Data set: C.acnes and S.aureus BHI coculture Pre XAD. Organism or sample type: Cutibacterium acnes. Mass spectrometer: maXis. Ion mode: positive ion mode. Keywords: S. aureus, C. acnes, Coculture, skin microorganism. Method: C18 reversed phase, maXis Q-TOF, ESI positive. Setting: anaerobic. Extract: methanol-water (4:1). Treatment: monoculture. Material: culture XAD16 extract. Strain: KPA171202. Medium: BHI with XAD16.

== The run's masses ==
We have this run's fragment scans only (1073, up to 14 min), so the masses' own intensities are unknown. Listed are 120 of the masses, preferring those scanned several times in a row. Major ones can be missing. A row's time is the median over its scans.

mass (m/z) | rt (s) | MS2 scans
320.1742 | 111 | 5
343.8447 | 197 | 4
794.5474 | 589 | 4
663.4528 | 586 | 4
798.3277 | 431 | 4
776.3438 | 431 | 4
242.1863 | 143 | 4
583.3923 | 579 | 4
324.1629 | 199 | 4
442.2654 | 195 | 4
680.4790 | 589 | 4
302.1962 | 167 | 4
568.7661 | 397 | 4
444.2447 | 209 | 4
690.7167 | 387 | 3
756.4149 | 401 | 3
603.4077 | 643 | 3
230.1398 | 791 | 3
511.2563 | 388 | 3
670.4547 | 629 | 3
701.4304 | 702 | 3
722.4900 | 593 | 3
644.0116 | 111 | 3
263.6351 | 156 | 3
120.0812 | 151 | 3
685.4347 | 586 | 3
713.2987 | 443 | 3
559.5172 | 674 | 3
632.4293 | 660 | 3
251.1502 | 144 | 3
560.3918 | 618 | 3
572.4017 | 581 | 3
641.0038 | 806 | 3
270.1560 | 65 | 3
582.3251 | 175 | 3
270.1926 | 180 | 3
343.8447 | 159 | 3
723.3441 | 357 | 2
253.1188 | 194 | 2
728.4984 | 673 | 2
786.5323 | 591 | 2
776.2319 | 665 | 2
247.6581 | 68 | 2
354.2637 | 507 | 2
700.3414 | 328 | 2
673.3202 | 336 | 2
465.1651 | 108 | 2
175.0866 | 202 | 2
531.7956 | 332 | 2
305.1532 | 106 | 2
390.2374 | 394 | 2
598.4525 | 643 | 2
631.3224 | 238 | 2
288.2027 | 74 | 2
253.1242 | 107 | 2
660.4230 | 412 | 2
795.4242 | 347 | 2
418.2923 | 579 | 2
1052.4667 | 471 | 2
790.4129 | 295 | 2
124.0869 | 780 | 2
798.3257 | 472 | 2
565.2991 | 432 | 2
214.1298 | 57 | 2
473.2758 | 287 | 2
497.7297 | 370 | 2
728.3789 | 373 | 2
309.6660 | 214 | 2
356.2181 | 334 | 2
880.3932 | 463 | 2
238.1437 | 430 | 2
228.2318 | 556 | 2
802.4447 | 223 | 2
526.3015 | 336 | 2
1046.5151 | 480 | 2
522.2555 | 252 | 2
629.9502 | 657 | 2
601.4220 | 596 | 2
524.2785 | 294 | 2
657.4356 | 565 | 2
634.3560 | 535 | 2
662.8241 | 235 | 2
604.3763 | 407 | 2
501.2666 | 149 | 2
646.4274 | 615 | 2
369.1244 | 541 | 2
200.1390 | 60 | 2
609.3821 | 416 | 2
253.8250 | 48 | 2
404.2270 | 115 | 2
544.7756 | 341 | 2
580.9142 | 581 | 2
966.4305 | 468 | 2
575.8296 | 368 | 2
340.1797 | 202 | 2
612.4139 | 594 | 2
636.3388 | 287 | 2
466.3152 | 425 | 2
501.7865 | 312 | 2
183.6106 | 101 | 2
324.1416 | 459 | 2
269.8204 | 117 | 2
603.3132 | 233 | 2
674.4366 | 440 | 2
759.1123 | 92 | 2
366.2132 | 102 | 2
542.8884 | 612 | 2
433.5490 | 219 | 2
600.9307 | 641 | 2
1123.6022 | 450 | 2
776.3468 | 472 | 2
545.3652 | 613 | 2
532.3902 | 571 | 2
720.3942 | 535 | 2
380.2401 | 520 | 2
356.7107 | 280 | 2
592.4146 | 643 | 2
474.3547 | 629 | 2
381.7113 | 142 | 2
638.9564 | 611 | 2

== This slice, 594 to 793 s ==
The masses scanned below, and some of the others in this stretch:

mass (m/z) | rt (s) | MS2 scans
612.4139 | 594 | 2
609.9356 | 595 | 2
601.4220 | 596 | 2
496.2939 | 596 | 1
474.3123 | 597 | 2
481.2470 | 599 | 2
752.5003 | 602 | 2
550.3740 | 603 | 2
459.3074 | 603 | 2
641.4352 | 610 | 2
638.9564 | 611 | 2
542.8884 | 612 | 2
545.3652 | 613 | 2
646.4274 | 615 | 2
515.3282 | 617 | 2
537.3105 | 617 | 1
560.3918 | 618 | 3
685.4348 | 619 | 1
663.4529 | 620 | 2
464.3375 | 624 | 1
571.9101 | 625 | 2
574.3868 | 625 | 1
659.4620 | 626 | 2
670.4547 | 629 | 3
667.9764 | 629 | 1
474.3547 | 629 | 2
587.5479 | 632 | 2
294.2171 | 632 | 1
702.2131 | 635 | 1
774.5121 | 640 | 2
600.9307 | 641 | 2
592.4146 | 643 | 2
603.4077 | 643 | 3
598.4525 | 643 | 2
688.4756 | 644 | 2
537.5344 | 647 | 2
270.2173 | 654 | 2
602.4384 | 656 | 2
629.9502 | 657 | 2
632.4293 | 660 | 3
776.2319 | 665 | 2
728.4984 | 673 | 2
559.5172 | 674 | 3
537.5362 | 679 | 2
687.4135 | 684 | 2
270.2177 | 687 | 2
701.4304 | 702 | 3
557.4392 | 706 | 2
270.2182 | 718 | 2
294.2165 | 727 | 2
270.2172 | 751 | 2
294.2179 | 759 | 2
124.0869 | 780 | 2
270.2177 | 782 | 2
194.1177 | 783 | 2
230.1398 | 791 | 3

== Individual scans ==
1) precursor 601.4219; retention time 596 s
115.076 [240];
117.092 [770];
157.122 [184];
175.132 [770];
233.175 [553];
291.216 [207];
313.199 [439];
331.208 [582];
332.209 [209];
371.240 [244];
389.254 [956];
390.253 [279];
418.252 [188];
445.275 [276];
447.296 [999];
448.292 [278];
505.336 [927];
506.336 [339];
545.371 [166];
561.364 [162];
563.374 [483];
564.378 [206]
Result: By mass alone: 117.092 C6H13O2+, 115.076 C6H11O2+. Formula: undetermined. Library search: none.

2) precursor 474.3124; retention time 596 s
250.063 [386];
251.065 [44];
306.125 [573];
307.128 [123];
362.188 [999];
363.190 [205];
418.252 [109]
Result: Tentative composition C28H45NO3P+. Class: Benzene and substituted derivatives.
Possible structures for C28H44NO3P [M+H]+ (probability):
CC(C)(C)c1ccc(OP(N)(=O)Oc2ccc(C(C)(C)C)cc2C(C)(C)C)c(C(C)(C)C)c1 (in silico): 0.18
none of these: 0.82
Peaks:
m/z 250.063 C12H13NO3P+
m/z 306.125 C16H21NO3P+
m/z 362.188 C20H29NO3P+

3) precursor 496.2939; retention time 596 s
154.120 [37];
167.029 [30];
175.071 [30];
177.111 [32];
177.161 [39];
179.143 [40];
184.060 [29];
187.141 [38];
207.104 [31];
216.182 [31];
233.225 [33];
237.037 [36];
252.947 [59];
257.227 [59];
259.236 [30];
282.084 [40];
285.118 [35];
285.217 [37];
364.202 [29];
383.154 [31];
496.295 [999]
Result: Tentative composition C28H44NNaO3P+. This ion alone may not settle the call.

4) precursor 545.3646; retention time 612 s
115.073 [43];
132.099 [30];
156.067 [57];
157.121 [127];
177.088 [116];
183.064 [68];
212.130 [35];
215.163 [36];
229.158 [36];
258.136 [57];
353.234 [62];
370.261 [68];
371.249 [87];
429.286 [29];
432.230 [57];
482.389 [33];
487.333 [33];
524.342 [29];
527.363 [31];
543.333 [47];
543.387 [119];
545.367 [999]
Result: Tentative composition C27H54NaO9+. This ion alone may not settle the call.

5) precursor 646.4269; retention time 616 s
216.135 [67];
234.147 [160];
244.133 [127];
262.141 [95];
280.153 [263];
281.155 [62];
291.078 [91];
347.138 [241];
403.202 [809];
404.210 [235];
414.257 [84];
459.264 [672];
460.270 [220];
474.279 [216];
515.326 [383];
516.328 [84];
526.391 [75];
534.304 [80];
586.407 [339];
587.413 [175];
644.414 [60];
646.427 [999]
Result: Tentative composition C35H61NNaO8+. This scan alone may not settle the call.

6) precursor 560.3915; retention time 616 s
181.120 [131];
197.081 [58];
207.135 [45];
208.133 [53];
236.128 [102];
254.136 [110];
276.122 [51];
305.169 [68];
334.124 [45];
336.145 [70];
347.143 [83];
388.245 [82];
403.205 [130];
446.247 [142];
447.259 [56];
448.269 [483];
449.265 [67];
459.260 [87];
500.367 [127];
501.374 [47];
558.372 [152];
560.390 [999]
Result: C31H55NNaO6+; most likely C31H55NO6 as [M+Na]+. No structure assigned. This scan alone may not settle the call.
Peaks:
m/z 181.120 C9H18NaO2+
m/z 197.081 C10H13O4+
m/z 207.135 C11H20NaO2+
m/z 208.133 C12H18NO2+
m/z 236.128 C13H18NO3+
m/z 254.136 C11H21NNaO4+
m/z 276.122 C15H18NO4+
m/z 388.245 C21H35NNaO4+
m/z 447.259 C23H38NNaO6+•
m/z 448.269 C23H39NNaO6+
m/z 560.390 C31H55NNaO6+ precursor

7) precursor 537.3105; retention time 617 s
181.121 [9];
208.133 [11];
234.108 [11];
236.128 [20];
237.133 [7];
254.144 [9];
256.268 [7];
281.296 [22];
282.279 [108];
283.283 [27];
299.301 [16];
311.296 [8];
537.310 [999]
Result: Tentative composition C31H47NaO4P+. This ion alone may not settle the call.

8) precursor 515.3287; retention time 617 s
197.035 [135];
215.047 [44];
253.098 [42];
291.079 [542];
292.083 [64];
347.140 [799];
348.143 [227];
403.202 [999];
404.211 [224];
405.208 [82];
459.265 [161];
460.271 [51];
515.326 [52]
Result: C31H48O4P+; most likely C31H47O4P as [M+H]+. No structure assigned.
Possible structures for C31H47O4P [M+H]+ (probability):
CC(=O)CP(=O)(Oc1ccc(C(C)(C)C)cc1C(C)(C)C)Oc1ccc(C(C)(C)C)cc1C(C)(C)C (in silico): 0.06
CC(C)(C)c1cc2c(c(C(C)(C)C)c1)OP(=O)(O)Oc1c(cc(C(C)(C)C)cc1C(C)(C)C)CCC2: 0.06
none of these: 0.88
Peaks:
m/z 215.047 C9H12O4P+
m/z 291.079 C15H16O4P+
m/z 347.140 C19H24O4P+
m/z 403.202 C23H32O4P+
m/z 404.211 C23H33O4P+•
m/z 459.265 C27H40O4P+
m/z 515.326 C31H48O4P+ precursor

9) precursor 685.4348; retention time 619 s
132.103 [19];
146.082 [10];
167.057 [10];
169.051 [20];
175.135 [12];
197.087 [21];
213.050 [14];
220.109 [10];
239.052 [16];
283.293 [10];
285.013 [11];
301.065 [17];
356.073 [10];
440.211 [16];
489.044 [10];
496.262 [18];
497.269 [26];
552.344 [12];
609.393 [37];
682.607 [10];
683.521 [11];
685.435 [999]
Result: Tentative composition C42H63NaO4P+. This ion alone may not settle the call.

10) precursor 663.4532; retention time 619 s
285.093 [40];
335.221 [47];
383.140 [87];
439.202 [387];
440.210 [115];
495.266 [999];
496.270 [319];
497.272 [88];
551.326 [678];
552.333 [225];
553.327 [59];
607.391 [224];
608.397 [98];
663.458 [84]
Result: [M+H]+, C42H63O4P, CC(C)(C)c1ccc(OP(=O)(Oc2ccc(C(C)(C)C)cc2C(C)(C)C)Oc2ccc(C(C)(C)C)cc2C(C)(C)C)c(C(C)(C)C)c1, Tris(2,4-di-tert-butylphenyl)phosphate [level 2].
Peaks:
m/z 383.140 C22H24O4P+
m/z 439.202 C26H32O4P+
m/z 440.210 C26H33O4P+•
m/z 495.266 C30H40O4P+
m/z 607.391 C38H56O4P+
m/z 663.458 C42H64O4P+ precursor

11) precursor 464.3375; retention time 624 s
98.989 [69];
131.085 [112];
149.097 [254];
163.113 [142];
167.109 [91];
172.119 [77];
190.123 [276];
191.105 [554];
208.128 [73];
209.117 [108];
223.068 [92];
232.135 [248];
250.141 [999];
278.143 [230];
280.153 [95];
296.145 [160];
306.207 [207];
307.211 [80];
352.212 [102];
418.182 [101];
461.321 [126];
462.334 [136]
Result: By mass alone: 172.119 C6H14N5O+, 131.085 C10H11+. Formula: undetermined. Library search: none.

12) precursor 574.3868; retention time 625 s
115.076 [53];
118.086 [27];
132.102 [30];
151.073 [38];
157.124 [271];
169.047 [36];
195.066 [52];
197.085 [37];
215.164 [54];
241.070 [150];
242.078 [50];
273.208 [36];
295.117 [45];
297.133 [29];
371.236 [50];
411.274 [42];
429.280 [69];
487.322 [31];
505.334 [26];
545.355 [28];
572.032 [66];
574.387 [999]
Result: By mass alone: 132.102 C6H14NO2+, 115.076 C6H11O2+. Formula: undetermined. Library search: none.

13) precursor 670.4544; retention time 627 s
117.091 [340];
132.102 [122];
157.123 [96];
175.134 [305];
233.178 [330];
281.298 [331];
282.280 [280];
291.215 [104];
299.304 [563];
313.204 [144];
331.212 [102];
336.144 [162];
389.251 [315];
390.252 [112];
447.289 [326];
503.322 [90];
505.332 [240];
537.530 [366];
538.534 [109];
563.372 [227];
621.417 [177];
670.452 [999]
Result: By mass alone: 157.123 C9H17O2+, 132.102 C6H14NO2+, 117.091 C6H13O2+. Formula: undetermined. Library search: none.

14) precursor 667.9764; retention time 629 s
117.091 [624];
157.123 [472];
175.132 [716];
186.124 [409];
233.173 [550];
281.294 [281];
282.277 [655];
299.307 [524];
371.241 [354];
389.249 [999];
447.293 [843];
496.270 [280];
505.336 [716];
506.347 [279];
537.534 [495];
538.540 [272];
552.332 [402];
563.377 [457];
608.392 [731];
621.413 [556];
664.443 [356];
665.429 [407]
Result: By mass alone: 117.091 C6H13O2+. Formula: undetermined. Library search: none.

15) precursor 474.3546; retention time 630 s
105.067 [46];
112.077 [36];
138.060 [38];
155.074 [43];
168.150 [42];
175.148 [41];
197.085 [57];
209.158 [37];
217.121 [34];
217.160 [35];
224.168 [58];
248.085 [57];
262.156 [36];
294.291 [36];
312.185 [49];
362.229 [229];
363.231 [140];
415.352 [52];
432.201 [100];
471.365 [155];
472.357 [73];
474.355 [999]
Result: Neutral losses: C6H12O6 to 294.291. By mass alone: 168.150 C9H18N3+. Formula: undetermined. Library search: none.

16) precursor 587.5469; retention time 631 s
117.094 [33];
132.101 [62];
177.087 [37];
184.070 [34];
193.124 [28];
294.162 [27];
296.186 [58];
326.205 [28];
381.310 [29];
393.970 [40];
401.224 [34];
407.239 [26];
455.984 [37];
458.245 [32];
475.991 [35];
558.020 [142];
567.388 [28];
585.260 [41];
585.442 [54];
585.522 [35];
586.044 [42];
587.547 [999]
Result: Composition C36H72N2NaO2+; not identified further. This ion alone may not settle the call.

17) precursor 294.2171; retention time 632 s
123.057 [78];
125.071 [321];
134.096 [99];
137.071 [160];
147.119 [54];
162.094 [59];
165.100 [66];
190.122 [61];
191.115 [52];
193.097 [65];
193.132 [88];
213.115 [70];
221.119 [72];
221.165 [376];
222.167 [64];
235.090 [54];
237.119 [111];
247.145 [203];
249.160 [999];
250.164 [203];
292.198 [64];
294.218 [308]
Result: Tentative composition C16H28N3O2+.
Peaks:
m/z 125.071 C6H9N2O+
m/z 134.096 C9H12N+
m/z 137.071 C7H9N2O+
m/z 190.122 C12H16NO+
m/z 193.097 C10H13N2O2+
m/z 221.165 C13H21N2O+
m/z 249.160 C14H21N2O2+
m/z 294.218 C16H28N3O2+ precursor

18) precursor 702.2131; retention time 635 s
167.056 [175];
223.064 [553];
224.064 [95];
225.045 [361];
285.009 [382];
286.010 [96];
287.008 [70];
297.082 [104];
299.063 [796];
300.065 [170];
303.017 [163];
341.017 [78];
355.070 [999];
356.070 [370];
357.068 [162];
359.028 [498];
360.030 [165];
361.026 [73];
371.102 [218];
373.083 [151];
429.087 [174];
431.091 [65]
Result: Likely siloxane background ion.

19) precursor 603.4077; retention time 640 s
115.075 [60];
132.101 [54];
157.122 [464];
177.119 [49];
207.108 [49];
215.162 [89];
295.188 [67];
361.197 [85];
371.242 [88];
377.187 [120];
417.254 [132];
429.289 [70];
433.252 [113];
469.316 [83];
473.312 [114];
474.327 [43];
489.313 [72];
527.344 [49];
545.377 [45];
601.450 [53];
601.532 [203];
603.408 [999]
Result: Tentative composition C30H60NaO10+. This scan alone may not settle the call.

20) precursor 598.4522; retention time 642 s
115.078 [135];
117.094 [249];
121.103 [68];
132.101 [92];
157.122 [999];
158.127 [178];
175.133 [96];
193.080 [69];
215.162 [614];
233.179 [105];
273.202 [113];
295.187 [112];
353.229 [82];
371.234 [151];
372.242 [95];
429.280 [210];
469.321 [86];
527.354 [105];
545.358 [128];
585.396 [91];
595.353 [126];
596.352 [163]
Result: Tentative composition C30H64NO10+. This ion alone may not settle the call.

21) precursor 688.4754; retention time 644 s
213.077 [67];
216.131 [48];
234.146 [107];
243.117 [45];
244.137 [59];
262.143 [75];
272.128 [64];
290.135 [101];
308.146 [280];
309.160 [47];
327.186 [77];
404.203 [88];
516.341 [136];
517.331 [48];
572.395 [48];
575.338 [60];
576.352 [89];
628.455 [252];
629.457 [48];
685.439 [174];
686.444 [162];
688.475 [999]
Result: Tentative composition C40H66NO8+. This scan alone may not settle the call.

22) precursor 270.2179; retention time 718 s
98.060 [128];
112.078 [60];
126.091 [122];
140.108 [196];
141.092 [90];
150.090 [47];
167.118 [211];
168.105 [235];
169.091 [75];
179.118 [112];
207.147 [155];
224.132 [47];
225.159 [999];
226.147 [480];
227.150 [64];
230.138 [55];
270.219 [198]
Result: Composition C14H28N3O2+; not identified further. This scan alone may not settle the call.
Peaks:
m/z 98.060 C5H8NO+
m/z 126.091 C7H12NO+
m/z 140.108 C8H14NO+
m/z 141.092 C8H13O2+
m/z 167.118 C9H15N2O+
m/z 225.159 C12H21N2O2+
m/z 270.219 C14H28N3O2+ precursor

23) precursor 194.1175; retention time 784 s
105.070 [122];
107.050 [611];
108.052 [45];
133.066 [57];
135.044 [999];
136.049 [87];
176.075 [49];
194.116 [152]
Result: Composition C11H16NO2+; not identified further.
Possible structures (probability):
(4-carboxyphenyl)methyl-trimethylazanium, C[N+](C)(C)Cc1ccc(C(=O)O)cc1 as [M]+: 0.14
2-phenyl-2-(trimethylazaniumyl)acetate, C[N+](C)(C)C(C(=O)[O-])c1ccccc1 as [M+H]+: 0.03
C[N+](C)(C)CC(=O)c1ccc(O)cc1 as [M]+ (in silico): 0.03
none of these: 0.80
Peaks:
m/z 105.070 C8H9+
m/z 107.050 C7H7O+
m/z 133.066 C9H9O+
m/z 135.044 C8H7O2+
m/z 194.116 C11H16NO2+ precursor

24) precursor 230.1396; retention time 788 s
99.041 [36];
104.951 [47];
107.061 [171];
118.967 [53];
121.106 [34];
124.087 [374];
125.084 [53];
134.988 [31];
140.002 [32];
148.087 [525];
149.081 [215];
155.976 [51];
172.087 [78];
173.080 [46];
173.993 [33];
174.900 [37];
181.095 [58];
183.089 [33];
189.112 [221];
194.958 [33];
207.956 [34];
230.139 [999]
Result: Composition C12H16N5+; not identified further. This ion alone may not settle the call.
Peaks:
m/z 107.061 C6H7N2+
m/z 124.087 C6H10N3+
m/z 148.087 C8H10N3+
m/z 172.087 C10H10N3+
m/z 230.139 C12H16N5+ precursor

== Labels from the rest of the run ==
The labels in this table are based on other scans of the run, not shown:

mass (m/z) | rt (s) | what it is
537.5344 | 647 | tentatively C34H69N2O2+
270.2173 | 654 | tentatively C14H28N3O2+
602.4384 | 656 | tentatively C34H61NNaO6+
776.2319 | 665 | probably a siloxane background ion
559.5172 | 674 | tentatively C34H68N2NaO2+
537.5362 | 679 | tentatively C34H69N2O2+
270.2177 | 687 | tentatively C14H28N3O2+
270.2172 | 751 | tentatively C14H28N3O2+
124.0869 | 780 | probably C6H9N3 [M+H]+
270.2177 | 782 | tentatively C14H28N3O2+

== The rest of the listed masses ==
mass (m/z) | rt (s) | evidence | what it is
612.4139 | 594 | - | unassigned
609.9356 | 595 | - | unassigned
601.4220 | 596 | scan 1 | unassigned
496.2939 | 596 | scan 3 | tentatively C28H44NNaO3P+
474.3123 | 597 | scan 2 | tentatively C28H45NO3P+
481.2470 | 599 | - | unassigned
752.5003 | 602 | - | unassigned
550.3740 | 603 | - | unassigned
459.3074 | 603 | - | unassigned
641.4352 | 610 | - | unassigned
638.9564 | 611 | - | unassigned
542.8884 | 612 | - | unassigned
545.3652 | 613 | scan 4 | tentatively C27H54NaO9+
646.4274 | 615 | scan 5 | tentatively C35H61NNaO8+
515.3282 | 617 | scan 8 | probably C31H47O4P [M+H]+
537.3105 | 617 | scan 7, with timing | probably [M+Na]+ of the molecule that gives 515.3282 (C31H47O4P)
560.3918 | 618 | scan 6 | probably C31H55NO6 [M+Na]+
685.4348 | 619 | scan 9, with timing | probably [M+Na]+ of the molecule that gives 663.4529 (putatively Tris(2,4-di-tert-butylphenyl)phosphate), usually a lab contaminant
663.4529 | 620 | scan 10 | putatively Tris(2,4-di-tert-butylphenyl)phosphate, C42H63O4P [M+H]+, usually a lab contaminant
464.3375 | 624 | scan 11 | unassigned
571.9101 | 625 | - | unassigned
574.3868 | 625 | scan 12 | unassigned
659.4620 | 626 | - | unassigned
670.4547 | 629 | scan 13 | unassigned
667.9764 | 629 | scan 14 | unassigned
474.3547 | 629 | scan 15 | unassigned
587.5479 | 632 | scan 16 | probably C36H72N2NaO2+
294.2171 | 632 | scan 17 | tentatively C16H28N3O2+
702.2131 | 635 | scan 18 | probably a siloxane background ion
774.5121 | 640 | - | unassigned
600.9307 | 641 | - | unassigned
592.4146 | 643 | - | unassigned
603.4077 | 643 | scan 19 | tentatively C30H60NaO10+
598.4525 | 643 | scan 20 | tentatively C30H64NO10+
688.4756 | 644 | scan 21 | tentatively C40H66NO8+
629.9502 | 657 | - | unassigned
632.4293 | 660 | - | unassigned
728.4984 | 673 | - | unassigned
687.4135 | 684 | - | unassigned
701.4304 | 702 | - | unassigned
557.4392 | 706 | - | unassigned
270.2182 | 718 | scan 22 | probably C14H28N3O2+
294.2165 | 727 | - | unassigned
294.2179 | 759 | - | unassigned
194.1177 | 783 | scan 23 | C11H16NO2+
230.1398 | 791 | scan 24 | probably C12H16N5+

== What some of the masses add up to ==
- At 617 s, 2 masses probably come from one molecule, C31H47O4P: 515.3282 [M+H]+ and 537.3105 [M+Na]+.
- At 620 s, 2 masses probably come from one molecule, putatively Tris(2,4-di-tert-butylphenyl)phosphate (C42H63O4P), usually a lab contaminant: 663.4529 [M+H]+ and 685.4348 [M+Na]+.